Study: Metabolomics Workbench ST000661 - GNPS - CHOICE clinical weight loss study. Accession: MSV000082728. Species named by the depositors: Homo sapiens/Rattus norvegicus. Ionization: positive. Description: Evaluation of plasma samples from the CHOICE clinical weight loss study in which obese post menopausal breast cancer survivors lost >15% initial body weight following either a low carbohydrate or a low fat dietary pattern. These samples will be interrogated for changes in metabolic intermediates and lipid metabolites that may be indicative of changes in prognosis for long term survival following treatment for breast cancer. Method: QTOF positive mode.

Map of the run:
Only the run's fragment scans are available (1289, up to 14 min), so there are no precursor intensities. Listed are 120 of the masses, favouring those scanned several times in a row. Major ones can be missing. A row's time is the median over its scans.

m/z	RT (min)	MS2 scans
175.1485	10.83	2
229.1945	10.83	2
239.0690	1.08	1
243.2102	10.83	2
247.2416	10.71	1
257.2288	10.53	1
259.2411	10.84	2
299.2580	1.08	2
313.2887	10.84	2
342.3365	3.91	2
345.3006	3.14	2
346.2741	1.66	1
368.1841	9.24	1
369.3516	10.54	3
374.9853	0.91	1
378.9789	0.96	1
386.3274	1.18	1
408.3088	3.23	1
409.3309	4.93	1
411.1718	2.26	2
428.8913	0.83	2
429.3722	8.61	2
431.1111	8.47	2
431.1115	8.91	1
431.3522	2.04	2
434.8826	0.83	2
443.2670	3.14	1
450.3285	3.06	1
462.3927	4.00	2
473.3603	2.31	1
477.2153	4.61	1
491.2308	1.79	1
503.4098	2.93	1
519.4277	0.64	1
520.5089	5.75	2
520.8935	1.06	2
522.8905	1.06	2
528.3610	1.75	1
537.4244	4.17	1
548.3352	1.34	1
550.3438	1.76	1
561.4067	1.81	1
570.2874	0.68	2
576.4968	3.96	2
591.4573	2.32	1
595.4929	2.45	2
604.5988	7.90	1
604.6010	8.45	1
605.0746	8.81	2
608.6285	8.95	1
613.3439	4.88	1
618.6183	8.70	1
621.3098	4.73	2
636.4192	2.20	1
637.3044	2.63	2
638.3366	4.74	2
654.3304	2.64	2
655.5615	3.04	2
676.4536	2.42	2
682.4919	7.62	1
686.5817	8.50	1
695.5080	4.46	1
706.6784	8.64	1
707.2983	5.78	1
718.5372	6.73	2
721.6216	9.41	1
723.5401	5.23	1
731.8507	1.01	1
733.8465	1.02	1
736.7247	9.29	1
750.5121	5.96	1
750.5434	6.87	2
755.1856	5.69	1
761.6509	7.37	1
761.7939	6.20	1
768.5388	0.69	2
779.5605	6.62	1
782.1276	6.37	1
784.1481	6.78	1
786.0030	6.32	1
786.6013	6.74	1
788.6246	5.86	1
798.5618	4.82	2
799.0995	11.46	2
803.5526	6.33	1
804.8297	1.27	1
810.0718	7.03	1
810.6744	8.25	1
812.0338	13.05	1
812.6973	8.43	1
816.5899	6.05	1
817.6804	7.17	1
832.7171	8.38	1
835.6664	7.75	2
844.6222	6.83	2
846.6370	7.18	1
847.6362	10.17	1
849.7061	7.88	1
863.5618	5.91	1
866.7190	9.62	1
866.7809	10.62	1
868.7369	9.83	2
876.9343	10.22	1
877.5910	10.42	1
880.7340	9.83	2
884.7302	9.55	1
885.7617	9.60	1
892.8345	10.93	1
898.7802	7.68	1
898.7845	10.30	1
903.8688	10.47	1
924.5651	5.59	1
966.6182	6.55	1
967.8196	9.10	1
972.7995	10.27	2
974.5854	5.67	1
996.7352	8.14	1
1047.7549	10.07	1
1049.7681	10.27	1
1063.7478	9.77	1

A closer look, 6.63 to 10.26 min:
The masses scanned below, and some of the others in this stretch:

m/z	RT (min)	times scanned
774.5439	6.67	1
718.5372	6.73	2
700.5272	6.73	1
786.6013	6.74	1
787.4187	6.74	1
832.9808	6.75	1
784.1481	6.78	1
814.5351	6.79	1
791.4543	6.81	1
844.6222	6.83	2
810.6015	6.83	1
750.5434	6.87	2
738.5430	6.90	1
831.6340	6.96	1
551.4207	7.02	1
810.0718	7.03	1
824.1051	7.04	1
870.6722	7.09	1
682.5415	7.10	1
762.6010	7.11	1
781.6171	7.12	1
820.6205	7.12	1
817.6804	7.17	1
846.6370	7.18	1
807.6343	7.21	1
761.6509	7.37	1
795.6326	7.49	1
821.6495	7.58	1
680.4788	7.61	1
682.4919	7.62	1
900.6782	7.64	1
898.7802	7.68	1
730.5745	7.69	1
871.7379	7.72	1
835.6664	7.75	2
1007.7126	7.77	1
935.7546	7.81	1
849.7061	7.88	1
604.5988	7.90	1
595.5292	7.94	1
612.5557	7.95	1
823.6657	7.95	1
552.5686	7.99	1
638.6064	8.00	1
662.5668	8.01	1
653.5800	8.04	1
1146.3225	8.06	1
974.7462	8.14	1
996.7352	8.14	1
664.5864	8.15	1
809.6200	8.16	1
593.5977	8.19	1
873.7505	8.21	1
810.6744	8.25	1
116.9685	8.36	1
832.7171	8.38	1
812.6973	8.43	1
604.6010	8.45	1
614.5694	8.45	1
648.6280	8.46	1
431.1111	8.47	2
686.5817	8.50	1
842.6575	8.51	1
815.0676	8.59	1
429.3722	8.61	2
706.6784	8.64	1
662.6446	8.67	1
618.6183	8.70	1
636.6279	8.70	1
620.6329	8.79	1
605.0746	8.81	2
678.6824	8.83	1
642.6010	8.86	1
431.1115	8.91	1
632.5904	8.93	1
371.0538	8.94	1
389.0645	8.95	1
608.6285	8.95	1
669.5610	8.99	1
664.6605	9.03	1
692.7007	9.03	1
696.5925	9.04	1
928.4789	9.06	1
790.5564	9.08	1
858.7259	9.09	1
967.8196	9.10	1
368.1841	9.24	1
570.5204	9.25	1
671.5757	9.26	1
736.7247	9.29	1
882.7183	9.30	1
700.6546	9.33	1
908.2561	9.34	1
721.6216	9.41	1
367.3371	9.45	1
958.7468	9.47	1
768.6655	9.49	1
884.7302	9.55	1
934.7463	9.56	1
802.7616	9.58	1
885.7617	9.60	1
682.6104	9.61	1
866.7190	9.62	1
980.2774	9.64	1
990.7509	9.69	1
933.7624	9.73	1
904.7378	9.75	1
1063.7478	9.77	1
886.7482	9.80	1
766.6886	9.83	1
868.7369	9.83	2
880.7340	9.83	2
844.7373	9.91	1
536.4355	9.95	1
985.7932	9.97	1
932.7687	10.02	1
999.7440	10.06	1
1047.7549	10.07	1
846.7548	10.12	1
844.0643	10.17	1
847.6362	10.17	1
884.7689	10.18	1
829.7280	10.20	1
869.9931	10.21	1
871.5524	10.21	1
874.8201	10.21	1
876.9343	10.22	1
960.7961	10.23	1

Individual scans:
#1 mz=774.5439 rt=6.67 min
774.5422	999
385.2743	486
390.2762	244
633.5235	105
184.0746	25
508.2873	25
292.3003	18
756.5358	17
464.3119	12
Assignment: The ion is C45H77NO7P+. Class: Glycerophospholipids.
Peak assignments:
  m/z 774.5422 precursor
  m/z 390.2762 C20H41NO4P+
  m/z 184.0746 C5H15NO4P+

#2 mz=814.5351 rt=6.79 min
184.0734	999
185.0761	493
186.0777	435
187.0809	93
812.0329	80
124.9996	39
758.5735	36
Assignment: Precursor ion composition C47H77NO8P+; no structure assigned.
Peak assignments:
  m/z 184.0734 C5H15NO4P+

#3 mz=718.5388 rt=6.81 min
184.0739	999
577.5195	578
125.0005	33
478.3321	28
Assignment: The ion is C39H77NO8P+. Class: Glycerophospholipids.
Peak assignments:
  m/z 577.5195 C37H69O4+
  m/z 184.0739 C5H15NO4P+

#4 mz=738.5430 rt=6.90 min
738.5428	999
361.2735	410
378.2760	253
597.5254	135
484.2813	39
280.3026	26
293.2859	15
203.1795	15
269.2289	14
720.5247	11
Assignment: The ion is C42H77NO7P+. Class: Glycerophospholipids.
Peak assignments:
  m/z 738.5428 precursor
  m/z 597.5254 C40H69O3+
  m/z 378.2760 C23H38O4+•
  m/z 361.2735 C23H37O3+

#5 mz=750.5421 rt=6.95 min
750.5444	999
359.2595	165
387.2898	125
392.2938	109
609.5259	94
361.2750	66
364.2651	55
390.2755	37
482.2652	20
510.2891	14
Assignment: The ion is C43H77NO7P+. Class: Glycerophospholipids.
Peak assignments:
  m/z 750.5444 precursor
  m/z 609.5259 C41H69O3+
  m/z 392.2938 C20H43NO4P+
  m/z 387.2898 C25H39O3+
  m/z 364.2651 C25H34NO+
  m/z 361.2750 C23H37O3+
  m/z 359.2595 C23H35O3+

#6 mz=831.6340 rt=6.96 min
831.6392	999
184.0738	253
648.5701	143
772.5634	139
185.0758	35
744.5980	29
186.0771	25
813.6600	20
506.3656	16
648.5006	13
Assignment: The ion is C47H89N2NaO6P+. Class: Sphingolipids.
Peak assignments:
  m/z 831.6392 precursor
  m/z 772.5634 C44H80NNaO6P+

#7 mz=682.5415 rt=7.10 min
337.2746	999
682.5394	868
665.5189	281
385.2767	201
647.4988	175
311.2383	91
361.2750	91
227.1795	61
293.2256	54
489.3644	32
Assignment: Best ion formula, uncertain: C43H72NO5+.
Peak assignments:
  m/z 682.5394 precursor
  m/z 665.5189 C43H69O5+
  m/z 385.2767 C25H37O3+
  m/z 361.2750 C23H37O3+
  m/z 337.2746 C21H37O3+
  m/z 311.2383 C22H31O+
  m/z 227.1795 C17H23+

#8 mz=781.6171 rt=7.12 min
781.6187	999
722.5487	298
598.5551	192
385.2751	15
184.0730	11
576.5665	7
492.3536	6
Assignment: C43H87N2NaO6P+; most likely C43H87N2O6P as [M+Na]+. No structure assigned. Class: Sphingolipids.
Peak assignments:
  m/z 781.6187 precursor
  m/z 722.5487 C40H78NNaO6P+

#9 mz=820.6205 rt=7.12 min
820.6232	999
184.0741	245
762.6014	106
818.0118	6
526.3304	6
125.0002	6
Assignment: Lipid: PC O-40:6 (C48H86NO7P, [M+H]+).
Peak assignments:
  m/z 820.6232 precursor
  m/z 184.0741 C5H15NO4P+

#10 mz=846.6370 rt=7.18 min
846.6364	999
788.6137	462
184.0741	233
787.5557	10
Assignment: [M+H]+ of PC O-42:7, C50H88NO7P (rule-based lipid annotation). Sum composition; the individual chains are not resolved.
Peak assignments:
  m/z 846.6364 precursor
  m/z 788.6137 C48H85O6P+•
  m/z 184.0741 C5H15NO4P+

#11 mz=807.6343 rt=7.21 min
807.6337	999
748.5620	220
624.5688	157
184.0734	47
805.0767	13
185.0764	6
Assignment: Lipid SM 40:2;O2 (C45H89N2O6P, [M+Na]+); chains and positions are not fixed.
Peak assignments:
  m/z 807.6337 precursor
  m/z 748.5620 C42H80NNaO6P+
  m/z 624.5688 C40H75NNaO2+

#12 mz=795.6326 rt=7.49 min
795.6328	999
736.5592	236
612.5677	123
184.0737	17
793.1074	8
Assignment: Best ion formula, uncertain: C44H89N2NaO6P+. Another ion of the same compound would help confirm this.

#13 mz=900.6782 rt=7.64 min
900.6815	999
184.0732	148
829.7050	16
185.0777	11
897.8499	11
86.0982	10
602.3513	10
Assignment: C54H95NO7P+; most likely C54H94NO7P as [M+H]+. No structure assigned. This scan alone may not settle the call.
Peak assignments:
  m/z 900.6815 precursor
  m/z 184.0732 C5H15NO4P+

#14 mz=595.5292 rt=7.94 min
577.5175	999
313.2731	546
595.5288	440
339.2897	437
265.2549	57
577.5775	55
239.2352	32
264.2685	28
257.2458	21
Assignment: The ion is C37H71O5+. This scan alone may not settle the call.

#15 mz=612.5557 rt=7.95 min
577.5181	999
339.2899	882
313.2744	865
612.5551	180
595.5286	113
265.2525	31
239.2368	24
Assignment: DG 16:0_18:1, C37H70O5, [M+NH4]+; diacylglycerol by its class-specific fragments. Double-bond positions are not determined.
Peak assignments:
  m/z 612.5551 precursor
  m/z 595.5286 C37H71O5+
  m/z 577.5181 C37H69O4+
  m/z 339.2899 C21H39O3+
  m/z 313.2744 C19H37O3+

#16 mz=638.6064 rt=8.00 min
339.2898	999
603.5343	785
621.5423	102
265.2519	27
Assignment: Best ion formula, uncertain: C40H80NO4+.
Peak assignments:
  m/z 339.2898 C21H39O3+

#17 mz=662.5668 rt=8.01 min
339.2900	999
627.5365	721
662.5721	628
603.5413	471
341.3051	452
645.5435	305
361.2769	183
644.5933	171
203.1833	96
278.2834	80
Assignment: Best ion formula, uncertain: C41H76NO5+.
Peak assignments:
  m/z 662.5721 precursor
  m/z 627.5365 C41H71O4+
  m/z 361.2769 C26H35N+•
  m/z 341.3051 C21H41O3+
  m/z 339.2900 C21H39O3+

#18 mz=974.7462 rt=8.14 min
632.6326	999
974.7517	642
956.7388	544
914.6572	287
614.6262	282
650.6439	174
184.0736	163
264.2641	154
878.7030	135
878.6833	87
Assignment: The ion is C54H104NO13+. This scan alone may not settle the call.

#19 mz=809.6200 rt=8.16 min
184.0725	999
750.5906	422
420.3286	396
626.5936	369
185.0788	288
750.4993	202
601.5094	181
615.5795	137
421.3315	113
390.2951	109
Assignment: Best ion formula, uncertain: C47H87NO7P+. The selected precursor is its M+1 isotope peak.

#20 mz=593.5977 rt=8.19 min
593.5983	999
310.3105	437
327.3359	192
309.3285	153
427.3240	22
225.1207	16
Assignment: [M+H]+ of C38H76N2O2; probably CCCCCCCCCCCCCCCCCC(=O)NCCNC(=O)CCCCCCCCCCCCCCCCC or a near isomer. Class: Fatty Acyls.
Peak assignments:
  m/z 593.5983 precursor
  m/z 310.3105 C20H40NO+
  m/z 309.3285 C20H41N2+

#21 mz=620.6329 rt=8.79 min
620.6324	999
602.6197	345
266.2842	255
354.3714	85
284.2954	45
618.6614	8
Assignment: The ion is C41H82NO2+. This scan alone may not settle the call.

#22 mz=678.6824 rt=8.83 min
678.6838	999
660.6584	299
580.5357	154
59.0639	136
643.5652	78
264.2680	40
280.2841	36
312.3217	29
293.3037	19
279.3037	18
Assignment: Likely inorganic or metal-containing ion.

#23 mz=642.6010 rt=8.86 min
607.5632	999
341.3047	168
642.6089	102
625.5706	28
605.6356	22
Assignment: Best ion formula, uncertain: C39H80NO5+. This scan alone may not settle the call.

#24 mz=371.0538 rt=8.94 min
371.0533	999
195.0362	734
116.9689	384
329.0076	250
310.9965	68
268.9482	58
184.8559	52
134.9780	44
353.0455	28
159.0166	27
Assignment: Likely metal adduct ion.

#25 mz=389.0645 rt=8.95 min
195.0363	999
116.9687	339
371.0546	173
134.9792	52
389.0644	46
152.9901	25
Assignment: Possibly a dimer of the ion at 195.0363. Mass differences fit H2O to 371.0546. No formula scored well. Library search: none.

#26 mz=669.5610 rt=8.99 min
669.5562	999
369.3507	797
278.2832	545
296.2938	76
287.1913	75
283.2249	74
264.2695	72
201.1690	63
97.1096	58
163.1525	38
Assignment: Best ion formula, uncertain: C47H73O2+. This scan alone may not settle the call.

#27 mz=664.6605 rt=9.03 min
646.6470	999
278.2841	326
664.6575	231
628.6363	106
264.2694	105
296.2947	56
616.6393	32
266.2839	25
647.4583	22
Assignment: The ion is C43H86NO3+.

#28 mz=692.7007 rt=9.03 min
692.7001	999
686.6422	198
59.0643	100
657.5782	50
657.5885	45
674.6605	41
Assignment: Likely inorganic or metal-containing ion.

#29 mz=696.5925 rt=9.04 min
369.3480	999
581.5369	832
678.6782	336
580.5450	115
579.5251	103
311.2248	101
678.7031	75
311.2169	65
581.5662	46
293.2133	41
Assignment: The ion is C45H78NO4+. This scan alone may not settle the call.

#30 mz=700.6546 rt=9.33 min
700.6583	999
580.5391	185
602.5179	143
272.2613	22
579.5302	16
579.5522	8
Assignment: The ion is C44H87NNaO3+. Another ion of the same compound would help confirm this.

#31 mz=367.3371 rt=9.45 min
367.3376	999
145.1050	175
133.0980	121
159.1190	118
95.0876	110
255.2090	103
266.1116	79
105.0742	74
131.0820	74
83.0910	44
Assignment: Best ion formula, uncertain: C27H43+. This scan alone may not settle the call.

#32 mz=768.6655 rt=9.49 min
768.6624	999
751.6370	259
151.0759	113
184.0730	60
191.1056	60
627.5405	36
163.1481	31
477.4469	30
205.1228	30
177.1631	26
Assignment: Fragments with one fitting formula: 163.1481 C12H19+. No formula scored well. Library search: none.

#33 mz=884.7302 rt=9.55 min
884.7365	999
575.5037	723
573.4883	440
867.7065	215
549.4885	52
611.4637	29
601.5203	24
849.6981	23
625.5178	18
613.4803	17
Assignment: Best ion formula, uncertain: C55H98NO7+.
Peak assignments:
  m/z 884.7365 precursor
  m/z 867.7065 C55H95O7+
  m/z 575.5037 C37H67O4+
  m/z 573.4883 C37H65O4+
  m/z 549.4885 C35H65O4+

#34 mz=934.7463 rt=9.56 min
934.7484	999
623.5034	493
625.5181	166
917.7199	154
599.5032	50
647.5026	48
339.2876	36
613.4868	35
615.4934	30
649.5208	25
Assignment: C59H100NO7+; most likely C59H96O7 as [M+NH4]+. No structure assigned. Class: Glycerolipids.
Peak assignments:
  m/z 934.7484 precursor
  m/z 649.5208 C43H69O4+
  m/z 647.5026 C43H67O4+
  m/z 625.5181 C41H69O4+
  m/z 623.5034 C41H67O4+
  m/z 599.5032 C39H67O4+

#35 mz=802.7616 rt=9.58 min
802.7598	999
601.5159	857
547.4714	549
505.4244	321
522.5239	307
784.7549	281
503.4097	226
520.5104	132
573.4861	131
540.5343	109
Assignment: C52H100NO4+; most likely C52H99NO4 as [M+H]+. No structure assigned. This scan alone may not settle the call.
Structure candidates for C52H99NO4 [M+H]+, most likely first:
  CCCCCCCCC=CCCCCCCCC(=O)OCC(NC(=O)CCCCCCCCCCCCCCC)C(O)C=CCCCCCCCCCCCCC: 23%
  CCCCCCCCC=CCCCCCCCC(=O)NC(COC(=O)CCCCCCCCCCCCCCC)C(O)C=CCCCCCCCCCCCCC: 4%
  something else: 73%
Peak assignments:
  m/z 802.7598 precursor
  m/z 784.7549 C52H98NO3+
  m/z 547.4714 C35H63O4+
  m/z 540.5343 C34H70NO3+
  m/z 522.5239 C34H68NO2+
  m/z 520.5104 C34H66NO2+
  m/z 505.4244 C32H57O4+

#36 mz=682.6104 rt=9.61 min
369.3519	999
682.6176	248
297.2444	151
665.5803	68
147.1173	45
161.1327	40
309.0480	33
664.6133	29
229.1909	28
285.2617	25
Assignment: Probably CE 18:2;O, C45H76O3, as [M+NH4]+. This scan alone may not settle the call.
Peak assignments:
  m/z 682.6176 precursor
  m/z 369.3519 C27H45+
  m/z 297.2444 C18H33O3+
  m/z 161.1327 C12H17+
  m/z 147.1173 C11H15+

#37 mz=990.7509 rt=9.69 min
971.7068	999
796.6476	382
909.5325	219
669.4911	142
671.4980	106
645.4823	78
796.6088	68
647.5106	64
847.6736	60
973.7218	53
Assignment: Best ion formula, uncertain: C65H100NO6+. This scan alone may not settle the call.

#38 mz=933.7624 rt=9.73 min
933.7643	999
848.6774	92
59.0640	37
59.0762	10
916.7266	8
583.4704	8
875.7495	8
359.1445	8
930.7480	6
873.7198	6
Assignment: Best ion formula, uncertain: C59H101N2O6+. Another ion of the same compound would help confirm this.
Peak assignments:
  m/z 933.7643 precursor
  m/z 875.7495 C58H99O5+
  m/z 848.6774 C54H90NO6+
  m/z 583.4704 C33H63N2O6+
  m/z 359.1445 C27H19O+

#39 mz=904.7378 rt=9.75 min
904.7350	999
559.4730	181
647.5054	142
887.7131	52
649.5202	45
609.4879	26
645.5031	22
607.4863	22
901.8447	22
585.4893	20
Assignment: Mass differences fit NH3 to 887.7131. No formula scored well. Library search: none. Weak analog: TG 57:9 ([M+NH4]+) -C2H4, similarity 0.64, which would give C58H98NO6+.

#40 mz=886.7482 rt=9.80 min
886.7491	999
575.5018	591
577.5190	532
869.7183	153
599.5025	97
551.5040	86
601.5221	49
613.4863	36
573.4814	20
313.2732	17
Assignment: The ion is C55H100NO7+.

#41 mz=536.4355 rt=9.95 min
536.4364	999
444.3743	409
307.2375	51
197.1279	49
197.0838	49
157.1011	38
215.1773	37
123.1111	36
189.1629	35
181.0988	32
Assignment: Fragments with one fitting formula: 157.1011 C12H13+. No formula scored well. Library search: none.

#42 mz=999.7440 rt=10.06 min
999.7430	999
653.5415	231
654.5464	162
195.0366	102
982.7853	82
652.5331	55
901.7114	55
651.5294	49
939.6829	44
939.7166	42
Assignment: Best ion formula, uncertain: C65H100NaO6+. Another ion of the same compound would help confirm this.

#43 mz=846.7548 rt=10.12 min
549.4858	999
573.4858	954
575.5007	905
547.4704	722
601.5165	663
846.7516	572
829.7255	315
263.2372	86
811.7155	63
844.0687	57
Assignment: Lipid: TG 50:3 (C53H96O6, [M+NH4]+). Sum composition; the individual chains are not resolved.
Peak assignments:
  m/z 846.7516 precursor
  m/z 263.2372 C18H31O+

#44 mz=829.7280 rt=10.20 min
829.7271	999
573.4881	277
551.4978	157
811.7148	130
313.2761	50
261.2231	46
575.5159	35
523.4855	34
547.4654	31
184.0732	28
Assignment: Elutes with scan 43, and together they fit one molecule, C53H96O6, as [M+NH4]+ there and [M+H]+ here. That would make the ion C53H97O6+.
Peak assignments:
  m/z 829.7271 precursor
  m/z 573.4881 C37H65O4+
  m/z 313.2761 C19H37O3+
  m/z 261.2231 C18H29O+

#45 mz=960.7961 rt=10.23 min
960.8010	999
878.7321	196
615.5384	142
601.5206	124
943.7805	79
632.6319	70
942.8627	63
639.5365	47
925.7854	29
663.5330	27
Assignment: Best ion formula, uncertain: C62H106NO6+. This scan alone may not settle the call.
Peak assignments:
  m/z 960.8010 precursor
  m/z 943.7805 C62H103O6+
  m/z 639.5365 C42H71O4+
  m/z 615.5384 C40H71O4+
  m/z 601.5206 C39H69O4+

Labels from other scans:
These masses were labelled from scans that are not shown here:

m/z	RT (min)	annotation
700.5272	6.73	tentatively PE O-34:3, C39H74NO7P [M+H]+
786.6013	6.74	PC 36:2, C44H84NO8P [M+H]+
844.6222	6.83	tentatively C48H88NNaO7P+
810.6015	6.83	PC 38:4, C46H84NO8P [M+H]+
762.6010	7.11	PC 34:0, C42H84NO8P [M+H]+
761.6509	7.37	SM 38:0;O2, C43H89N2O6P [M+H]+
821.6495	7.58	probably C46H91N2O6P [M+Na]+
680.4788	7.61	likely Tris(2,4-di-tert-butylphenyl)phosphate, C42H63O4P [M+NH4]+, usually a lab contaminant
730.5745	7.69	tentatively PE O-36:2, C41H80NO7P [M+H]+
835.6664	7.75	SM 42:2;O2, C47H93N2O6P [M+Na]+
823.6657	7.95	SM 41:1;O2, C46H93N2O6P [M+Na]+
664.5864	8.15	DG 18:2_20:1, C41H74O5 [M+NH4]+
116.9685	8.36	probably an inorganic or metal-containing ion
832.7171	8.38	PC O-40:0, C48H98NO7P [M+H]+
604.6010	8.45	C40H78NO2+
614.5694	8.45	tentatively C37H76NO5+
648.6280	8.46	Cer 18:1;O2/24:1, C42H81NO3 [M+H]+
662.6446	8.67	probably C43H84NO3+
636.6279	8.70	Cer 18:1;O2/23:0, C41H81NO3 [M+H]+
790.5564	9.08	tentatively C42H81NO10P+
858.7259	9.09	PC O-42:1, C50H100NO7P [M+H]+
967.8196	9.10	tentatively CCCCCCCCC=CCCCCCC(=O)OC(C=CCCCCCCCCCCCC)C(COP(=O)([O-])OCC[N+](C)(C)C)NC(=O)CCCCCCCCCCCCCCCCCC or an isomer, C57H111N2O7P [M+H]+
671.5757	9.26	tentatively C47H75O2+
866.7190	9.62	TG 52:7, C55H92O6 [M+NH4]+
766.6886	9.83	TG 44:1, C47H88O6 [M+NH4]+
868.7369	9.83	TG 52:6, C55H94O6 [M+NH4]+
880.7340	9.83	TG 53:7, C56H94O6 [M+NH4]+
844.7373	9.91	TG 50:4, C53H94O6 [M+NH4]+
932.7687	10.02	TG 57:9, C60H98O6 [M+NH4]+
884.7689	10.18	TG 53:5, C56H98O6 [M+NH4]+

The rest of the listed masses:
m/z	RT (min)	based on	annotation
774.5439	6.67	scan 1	C45H77NO7P+
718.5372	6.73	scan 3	C39H77NO8P+
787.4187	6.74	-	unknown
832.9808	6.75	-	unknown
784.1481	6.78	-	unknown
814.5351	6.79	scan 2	C47H77NO8P+
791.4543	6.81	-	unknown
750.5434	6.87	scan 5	C43H77NO7P+
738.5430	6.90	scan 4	C42H77NO7P+
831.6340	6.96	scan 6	C47H89N2NaO6P+
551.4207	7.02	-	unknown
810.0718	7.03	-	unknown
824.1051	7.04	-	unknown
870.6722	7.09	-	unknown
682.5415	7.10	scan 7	tentatively C43H72NO5+
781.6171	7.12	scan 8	probably C43H87N2O6P [M+Na]+
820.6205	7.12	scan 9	PC O-40:6, C48H86NO7P [M+H]+
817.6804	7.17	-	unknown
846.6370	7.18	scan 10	PC O-42:7, C50H88NO7P [M+H]+
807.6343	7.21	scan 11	SM 40:2;O2, C45H89N2O6P [M+Na]+
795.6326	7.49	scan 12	tentatively C44H89N2NaO6P+
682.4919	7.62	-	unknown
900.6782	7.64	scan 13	probably C54H94NO7P [M+H]+
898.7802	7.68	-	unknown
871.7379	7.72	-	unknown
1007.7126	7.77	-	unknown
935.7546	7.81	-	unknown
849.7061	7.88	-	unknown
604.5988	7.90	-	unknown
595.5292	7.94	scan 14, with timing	probably [M+H]+ of the molecule that gives 612.5557 (DG 16:0_18:1)
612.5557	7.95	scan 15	DG 16:0_18:1, C37H70O5 [M+NH4]+
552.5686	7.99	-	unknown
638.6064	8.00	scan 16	tentatively C40H80NO4+
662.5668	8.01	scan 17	tentatively C41H76NO5+
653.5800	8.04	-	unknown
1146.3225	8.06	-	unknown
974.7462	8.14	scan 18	probably C54H104NO13+
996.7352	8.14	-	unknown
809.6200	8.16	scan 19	perhaps an isotope peak of C47H87NO7P+
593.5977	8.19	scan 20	likely CCCCCCCCCCCCCCCCCC(=O)NCCNC(=O)CCCCCCCCCCCCCCCCC or an isomer, C38H76N2O2 [M+H]+, usually a lab contaminant
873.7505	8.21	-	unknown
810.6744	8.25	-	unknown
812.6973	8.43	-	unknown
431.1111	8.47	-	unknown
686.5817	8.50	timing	probably [M+K]+ of the molecule that gives 648.6280 (Cer 18:1;O2/24:1)
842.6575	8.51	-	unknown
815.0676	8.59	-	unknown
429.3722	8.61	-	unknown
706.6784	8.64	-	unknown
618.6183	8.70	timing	probably [M+H-H2O]+ of the molecule that gives 636.6279 (Cer 18:1;O2/23:0)
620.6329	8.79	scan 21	probably C41H82NO2+
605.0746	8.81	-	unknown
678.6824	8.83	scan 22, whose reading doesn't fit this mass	unknown
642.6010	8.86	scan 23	tentatively C39H80NO5+
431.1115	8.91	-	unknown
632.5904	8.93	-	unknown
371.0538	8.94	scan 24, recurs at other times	probably a metal adduct ion (perhaps background, or a peak's tail)
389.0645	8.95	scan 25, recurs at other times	unknown (perhaps background, or a peak's tail)
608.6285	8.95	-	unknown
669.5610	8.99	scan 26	tentatively C47H73O2+
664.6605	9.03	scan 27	probably C43H86NO3+
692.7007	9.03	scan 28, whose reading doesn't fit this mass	unknown
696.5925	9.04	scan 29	probably C45H78NO4+
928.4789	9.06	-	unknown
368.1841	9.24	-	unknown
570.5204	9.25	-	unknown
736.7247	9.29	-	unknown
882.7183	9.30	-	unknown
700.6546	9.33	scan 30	probably C44H87NNaO3+
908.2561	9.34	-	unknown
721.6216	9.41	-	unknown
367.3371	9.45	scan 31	tentatively C27H43+
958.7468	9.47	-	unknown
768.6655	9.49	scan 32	unknown
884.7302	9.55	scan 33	tentatively C55H98NO7+
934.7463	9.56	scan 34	probably C59H96O7 [M+NH4]+
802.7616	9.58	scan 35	probably C52H99NO4 [M+H]+
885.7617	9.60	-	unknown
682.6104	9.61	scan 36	likely CE 18:2;O, C45H76O3 [M+NH4]+
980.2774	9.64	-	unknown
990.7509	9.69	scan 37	tentatively C65H100NO6+
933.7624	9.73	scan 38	tentatively C59H101N2O6+
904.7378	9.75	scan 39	unknown
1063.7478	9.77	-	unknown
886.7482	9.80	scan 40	probably C55H100NO7+
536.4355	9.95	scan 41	unknown
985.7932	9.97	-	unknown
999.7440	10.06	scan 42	tentatively C65H100NaO6+
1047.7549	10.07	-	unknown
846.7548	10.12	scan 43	TG 50:3, C53H96O6 [M+NH4]+
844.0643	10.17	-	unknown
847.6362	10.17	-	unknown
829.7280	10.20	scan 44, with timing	probably [M+H]+ of the molecule that gives 846.7548 (TG 50:3)
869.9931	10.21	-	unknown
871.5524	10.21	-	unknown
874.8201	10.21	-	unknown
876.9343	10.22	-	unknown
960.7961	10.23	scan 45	tentatively C62H106NO6+

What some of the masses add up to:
- At 7.95 min, 2 masses probably come from one molecule, DG 16:0_18:1 (C37H70O5): 612.5557 [M+NH4]+ and 595.5292 [M+H]+.
- At 8.46 min, 2 masses probably come from one molecule, Cer 18:1;O2/24:1 (C42H81NO3): 648.6280 [M+H]+ and 686.5817 [M+K]+.
- At 8.70 min, 2 masses probably come from one molecule, Cer 18:1;O2/23:0 (C41H81NO3): 636.6279 [M+H]+ and 618.6183 [M+H-H2O]+.
- At 10.12 min, 2 masses probably come from one molecule, TG 50:3 (C53H96O6): 846.7548 [M+NH4]+ and 829.7280 [M+H]+.